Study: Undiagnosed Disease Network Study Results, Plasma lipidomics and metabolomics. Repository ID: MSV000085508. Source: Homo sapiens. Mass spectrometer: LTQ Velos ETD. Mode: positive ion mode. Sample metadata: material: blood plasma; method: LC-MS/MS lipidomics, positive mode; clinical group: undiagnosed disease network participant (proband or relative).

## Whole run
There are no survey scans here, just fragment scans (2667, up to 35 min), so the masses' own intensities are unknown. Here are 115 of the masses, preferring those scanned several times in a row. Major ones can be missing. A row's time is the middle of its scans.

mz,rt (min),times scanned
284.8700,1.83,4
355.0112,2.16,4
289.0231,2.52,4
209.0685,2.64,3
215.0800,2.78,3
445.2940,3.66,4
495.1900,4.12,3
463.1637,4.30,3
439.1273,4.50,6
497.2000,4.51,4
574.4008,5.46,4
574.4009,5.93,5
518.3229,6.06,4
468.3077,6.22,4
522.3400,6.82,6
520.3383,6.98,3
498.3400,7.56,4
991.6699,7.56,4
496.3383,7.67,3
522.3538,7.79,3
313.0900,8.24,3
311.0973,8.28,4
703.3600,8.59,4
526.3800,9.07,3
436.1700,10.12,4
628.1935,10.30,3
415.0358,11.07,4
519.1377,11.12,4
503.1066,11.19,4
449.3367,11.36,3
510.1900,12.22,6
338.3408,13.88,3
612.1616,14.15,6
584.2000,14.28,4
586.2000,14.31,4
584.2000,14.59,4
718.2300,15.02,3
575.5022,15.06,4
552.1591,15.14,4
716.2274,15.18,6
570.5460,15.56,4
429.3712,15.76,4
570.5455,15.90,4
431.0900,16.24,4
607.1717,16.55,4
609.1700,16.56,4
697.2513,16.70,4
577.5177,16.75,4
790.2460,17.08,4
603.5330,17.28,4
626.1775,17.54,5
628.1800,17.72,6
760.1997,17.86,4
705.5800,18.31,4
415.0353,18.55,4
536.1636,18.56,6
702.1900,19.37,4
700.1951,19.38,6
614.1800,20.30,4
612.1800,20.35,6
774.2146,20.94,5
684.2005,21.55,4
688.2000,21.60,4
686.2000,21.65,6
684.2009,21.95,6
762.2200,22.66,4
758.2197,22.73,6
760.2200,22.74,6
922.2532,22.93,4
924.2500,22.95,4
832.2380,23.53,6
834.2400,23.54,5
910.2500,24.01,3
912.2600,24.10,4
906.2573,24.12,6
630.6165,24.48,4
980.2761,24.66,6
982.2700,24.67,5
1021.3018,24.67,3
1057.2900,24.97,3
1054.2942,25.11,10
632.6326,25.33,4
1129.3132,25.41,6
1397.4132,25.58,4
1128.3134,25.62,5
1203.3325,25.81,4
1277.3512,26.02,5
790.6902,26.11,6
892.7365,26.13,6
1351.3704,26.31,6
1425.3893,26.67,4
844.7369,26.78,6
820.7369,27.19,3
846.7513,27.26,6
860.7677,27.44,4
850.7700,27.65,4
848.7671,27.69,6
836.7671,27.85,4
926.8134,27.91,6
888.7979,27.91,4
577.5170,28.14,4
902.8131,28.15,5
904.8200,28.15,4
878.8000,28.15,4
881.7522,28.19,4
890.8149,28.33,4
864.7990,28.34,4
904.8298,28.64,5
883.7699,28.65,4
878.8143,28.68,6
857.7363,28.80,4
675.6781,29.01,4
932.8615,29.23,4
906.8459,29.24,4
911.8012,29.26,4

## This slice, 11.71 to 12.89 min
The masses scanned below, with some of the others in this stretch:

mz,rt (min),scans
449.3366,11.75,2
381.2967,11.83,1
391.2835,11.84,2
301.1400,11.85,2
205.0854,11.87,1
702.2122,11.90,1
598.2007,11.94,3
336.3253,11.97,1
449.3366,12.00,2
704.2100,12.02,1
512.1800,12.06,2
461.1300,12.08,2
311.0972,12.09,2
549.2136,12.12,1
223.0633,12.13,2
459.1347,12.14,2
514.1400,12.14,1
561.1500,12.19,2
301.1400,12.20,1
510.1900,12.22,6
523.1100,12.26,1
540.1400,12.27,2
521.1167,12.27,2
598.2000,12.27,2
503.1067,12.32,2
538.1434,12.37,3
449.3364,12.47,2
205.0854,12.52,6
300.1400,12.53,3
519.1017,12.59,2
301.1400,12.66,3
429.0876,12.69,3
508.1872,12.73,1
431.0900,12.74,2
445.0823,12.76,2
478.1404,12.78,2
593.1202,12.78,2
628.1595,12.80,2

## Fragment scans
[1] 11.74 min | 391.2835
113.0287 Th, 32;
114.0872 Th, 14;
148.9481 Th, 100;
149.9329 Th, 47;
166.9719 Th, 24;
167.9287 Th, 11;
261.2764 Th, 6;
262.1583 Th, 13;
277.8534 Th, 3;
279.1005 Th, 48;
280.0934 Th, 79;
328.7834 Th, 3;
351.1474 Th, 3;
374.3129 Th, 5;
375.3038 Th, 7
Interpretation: Tentative composition C24H39O4+. This scan alone may not settle the call. Much of the strong signal is not assigned to this ion.

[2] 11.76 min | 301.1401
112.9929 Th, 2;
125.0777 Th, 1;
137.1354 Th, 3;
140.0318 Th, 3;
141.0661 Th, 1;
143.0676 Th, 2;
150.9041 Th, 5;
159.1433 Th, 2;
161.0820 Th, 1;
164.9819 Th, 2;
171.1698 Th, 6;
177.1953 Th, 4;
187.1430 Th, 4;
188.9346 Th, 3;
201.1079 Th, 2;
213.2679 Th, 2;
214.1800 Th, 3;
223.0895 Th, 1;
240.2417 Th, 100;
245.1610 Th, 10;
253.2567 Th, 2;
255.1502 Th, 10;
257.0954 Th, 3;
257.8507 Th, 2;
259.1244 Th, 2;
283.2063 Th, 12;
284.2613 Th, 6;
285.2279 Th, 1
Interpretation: Tentative composition C16H22NaO4+. This scan alone may not settle the call.

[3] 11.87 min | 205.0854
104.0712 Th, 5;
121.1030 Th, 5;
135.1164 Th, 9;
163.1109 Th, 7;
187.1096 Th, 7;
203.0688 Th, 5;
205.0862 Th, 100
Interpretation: Tentative composition C12H13O3+. This scan alone may not settle the call.

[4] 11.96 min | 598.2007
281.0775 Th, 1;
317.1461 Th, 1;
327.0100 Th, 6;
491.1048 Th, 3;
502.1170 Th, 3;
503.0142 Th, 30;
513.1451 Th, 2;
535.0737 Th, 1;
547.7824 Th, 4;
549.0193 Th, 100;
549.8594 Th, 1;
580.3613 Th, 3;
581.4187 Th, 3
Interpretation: Likely siloxane background ion. This scan alone may not settle the call.

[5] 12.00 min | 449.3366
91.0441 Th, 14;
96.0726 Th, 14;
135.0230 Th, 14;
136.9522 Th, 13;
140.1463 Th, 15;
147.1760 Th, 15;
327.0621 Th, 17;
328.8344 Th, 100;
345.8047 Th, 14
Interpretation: Tentative composition C26H45N2O4+. This scan alone may not settle the call.

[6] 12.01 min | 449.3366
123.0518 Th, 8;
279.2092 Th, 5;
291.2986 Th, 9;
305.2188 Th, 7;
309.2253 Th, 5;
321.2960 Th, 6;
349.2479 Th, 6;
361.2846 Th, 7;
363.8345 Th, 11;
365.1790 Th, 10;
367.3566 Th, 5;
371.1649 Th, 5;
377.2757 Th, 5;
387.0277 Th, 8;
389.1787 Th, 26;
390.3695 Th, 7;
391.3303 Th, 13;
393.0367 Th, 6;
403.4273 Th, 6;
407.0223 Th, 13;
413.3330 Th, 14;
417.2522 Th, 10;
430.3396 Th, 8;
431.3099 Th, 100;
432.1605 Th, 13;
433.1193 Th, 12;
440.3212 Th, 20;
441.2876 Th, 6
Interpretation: Tentative composition C26H45N2O4+. This scan alone may not settle the call. Much of the strong signal is not assigned to this ion.

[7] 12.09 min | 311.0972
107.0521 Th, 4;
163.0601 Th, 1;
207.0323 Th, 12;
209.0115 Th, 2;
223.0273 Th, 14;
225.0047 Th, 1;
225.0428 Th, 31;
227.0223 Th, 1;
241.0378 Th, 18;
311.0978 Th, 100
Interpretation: Likely siloxane background ion.

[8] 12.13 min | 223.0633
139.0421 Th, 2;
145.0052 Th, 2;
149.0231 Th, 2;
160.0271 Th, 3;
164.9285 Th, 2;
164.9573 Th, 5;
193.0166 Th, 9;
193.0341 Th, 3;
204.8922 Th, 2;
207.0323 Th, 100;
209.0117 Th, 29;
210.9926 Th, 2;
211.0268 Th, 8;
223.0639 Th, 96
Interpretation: Likely siloxane background ion.

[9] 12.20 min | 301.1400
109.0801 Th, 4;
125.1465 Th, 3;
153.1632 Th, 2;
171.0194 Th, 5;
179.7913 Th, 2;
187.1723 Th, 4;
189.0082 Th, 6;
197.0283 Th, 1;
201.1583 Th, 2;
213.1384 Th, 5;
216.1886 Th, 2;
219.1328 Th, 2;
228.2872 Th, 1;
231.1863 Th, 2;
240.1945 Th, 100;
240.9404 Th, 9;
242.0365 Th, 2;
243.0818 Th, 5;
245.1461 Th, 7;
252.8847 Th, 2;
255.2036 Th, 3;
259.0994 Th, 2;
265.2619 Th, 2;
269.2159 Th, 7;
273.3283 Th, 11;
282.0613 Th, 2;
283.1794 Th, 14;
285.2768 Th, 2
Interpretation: Ion formula C16H22NaO4+; adduct and structure open. This scan alone may not settle the call.

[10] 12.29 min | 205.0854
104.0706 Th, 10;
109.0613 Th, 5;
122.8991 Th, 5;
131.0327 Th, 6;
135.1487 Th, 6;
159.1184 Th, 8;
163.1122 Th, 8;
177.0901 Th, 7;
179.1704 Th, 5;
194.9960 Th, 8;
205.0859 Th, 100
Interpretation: Tentative composition C12H13O3+. This scan alone may not settle the call.

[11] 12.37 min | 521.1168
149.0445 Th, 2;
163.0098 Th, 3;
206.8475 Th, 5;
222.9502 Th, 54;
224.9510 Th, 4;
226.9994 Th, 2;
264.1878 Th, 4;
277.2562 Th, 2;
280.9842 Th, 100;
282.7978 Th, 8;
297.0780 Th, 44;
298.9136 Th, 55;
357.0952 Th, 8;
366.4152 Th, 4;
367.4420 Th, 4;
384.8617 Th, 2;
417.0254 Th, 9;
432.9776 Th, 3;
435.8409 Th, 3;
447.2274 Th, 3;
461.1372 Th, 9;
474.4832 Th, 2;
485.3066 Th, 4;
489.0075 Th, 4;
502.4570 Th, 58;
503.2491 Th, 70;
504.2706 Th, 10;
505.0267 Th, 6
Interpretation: Tentative composition C26H26BrN4O3+.
Peak formulas, by exact mass:
  222.9502 = C8H4BrN2O+
  280.9842 = C15H8BrN+•
  357.0952 = C19H22BrN2+

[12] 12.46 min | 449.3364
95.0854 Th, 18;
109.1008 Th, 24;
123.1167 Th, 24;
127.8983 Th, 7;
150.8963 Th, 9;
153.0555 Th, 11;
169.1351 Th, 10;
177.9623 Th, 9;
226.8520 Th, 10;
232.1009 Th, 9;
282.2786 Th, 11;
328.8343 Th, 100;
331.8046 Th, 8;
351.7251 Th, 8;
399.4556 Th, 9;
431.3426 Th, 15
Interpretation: Tentative composition C26H45N2O4+. This scan alone may not settle the call.

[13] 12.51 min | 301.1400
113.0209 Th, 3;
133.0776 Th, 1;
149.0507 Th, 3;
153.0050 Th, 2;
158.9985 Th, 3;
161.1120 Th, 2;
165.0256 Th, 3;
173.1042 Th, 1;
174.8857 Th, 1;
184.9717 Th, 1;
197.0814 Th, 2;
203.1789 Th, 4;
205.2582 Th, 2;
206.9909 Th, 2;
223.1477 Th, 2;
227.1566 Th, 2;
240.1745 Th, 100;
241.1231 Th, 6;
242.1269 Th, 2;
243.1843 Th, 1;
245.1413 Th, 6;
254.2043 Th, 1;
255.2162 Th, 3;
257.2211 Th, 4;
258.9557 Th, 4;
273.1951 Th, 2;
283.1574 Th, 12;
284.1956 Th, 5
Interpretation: Ion formula C16H22NaO4+; adduct and structure open. This ion alone may not settle the call.

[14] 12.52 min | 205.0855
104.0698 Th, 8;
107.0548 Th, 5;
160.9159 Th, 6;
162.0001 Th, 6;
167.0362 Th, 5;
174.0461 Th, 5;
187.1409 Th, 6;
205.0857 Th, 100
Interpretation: Tentative composition C12H13O3+. This scan alone may not settle the call.

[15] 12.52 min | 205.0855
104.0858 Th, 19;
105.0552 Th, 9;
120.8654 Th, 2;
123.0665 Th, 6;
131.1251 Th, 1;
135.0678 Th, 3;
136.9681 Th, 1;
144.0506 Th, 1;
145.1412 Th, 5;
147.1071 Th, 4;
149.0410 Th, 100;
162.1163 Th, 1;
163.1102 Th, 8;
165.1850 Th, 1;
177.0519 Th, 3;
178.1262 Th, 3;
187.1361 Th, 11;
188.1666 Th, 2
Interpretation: Tentative composition C12H13O3+. This scan alone may not settle the call. Much of the strong signal is not assigned to this ion.

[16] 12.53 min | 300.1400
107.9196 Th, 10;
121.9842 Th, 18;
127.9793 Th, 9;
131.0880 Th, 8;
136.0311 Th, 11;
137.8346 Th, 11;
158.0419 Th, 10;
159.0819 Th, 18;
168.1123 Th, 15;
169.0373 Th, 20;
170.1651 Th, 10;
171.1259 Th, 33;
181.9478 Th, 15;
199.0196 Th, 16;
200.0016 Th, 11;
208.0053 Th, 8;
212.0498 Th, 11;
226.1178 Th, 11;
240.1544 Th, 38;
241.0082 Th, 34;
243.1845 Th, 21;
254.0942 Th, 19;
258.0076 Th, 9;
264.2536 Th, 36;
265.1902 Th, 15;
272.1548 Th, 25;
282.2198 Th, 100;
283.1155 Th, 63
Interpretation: No confident match or formula.

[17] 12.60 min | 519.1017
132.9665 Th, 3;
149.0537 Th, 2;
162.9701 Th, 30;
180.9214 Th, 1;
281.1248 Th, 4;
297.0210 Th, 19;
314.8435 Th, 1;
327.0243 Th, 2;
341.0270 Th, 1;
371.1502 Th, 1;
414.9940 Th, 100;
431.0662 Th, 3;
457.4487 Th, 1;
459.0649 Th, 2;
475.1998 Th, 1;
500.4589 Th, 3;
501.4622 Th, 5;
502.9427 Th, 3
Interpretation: Likely siloxane background ion. This scan alone may not settle the call.

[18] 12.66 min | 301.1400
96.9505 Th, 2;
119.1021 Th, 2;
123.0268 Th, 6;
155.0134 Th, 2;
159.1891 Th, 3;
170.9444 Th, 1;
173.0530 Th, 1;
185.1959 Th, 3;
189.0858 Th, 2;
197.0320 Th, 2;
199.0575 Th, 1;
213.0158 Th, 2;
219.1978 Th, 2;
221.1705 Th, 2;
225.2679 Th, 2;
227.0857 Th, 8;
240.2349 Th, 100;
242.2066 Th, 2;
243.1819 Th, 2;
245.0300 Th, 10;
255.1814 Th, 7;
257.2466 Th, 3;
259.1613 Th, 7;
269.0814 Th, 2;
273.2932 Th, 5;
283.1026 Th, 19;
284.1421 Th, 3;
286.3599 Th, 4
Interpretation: Tentative composition C16H22NaO4+. This scan alone may not settle the call.

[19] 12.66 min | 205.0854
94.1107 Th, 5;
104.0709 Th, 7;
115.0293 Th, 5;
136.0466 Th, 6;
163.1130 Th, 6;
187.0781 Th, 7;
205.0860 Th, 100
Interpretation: Tentative composition C12H13O3+. This scan alone may not settle the call.

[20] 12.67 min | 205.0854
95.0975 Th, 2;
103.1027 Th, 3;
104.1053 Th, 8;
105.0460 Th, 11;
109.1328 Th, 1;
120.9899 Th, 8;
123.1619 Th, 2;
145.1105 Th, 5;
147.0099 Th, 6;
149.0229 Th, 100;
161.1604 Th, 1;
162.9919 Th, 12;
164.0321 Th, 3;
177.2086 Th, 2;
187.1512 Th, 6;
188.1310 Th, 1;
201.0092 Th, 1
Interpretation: Ion formula C12H13O3+; adduct and structure open.
Peak formulas, by exact mass:
  149.0229 = C8H5O3+ (loss of C4H8)

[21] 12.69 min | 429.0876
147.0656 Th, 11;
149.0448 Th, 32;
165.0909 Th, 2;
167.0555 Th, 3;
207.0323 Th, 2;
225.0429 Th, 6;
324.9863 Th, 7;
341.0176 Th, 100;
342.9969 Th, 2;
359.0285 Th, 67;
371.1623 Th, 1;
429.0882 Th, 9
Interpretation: Likely siloxane background ion.

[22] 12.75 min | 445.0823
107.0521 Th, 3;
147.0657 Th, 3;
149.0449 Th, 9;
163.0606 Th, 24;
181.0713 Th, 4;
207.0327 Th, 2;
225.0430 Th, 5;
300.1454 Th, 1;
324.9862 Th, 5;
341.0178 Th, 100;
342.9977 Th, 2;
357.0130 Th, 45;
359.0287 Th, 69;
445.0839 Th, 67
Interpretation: Likely siloxane background ion.

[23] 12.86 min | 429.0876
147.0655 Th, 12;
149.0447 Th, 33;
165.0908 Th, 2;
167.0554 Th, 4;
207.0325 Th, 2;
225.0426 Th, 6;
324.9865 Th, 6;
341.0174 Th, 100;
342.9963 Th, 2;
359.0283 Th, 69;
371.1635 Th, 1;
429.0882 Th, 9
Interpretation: Likely siloxane background ion.

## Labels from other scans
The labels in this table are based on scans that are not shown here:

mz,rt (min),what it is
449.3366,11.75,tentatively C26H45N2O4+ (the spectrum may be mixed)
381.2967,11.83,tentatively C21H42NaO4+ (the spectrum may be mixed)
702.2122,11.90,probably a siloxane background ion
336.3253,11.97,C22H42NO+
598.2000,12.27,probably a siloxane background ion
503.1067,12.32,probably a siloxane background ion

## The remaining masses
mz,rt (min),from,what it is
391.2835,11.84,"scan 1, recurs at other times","tentatively C24H39O4+ (the spectrum may be mixed) (perhaps background, or a peak's tail)"
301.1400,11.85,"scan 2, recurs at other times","tentatively C16H22NaO4+ (perhaps background, or a peak's tail)"
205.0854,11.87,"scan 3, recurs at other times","tentatively C12H13O3+ (perhaps background, or a peak's tail)"
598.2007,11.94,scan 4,probably a siloxane background ion
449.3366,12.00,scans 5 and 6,tentatively C26H45N2O4+
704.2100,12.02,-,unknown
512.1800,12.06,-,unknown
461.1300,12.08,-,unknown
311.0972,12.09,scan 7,probably a siloxane background ion
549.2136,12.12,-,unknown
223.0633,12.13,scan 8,probably a siloxane background ion
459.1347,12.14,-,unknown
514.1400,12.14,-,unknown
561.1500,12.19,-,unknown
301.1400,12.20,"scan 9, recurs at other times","probably C16H22NaO4+ (perhaps background, or a peak's tail)"
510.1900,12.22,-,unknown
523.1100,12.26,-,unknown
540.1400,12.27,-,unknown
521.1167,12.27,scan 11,tentatively C26H26BrN4O3+
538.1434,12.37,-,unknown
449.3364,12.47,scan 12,tentatively C26H45N2O4+
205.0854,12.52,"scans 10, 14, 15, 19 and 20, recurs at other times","tentatively C12H13O3+ (perhaps background, or a peak's tail)"
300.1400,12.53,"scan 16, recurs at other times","unknown (perhaps background, or a peak's tail)"
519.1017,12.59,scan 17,probably a siloxane background ion
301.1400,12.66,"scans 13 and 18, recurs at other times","probably C16H22NaO4+ (perhaps background, or a peak's tail)"
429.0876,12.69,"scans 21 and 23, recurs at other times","probably a siloxane background ion (perhaps background, or a peak's tail)"
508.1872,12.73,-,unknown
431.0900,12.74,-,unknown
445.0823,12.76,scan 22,probably a siloxane background ion
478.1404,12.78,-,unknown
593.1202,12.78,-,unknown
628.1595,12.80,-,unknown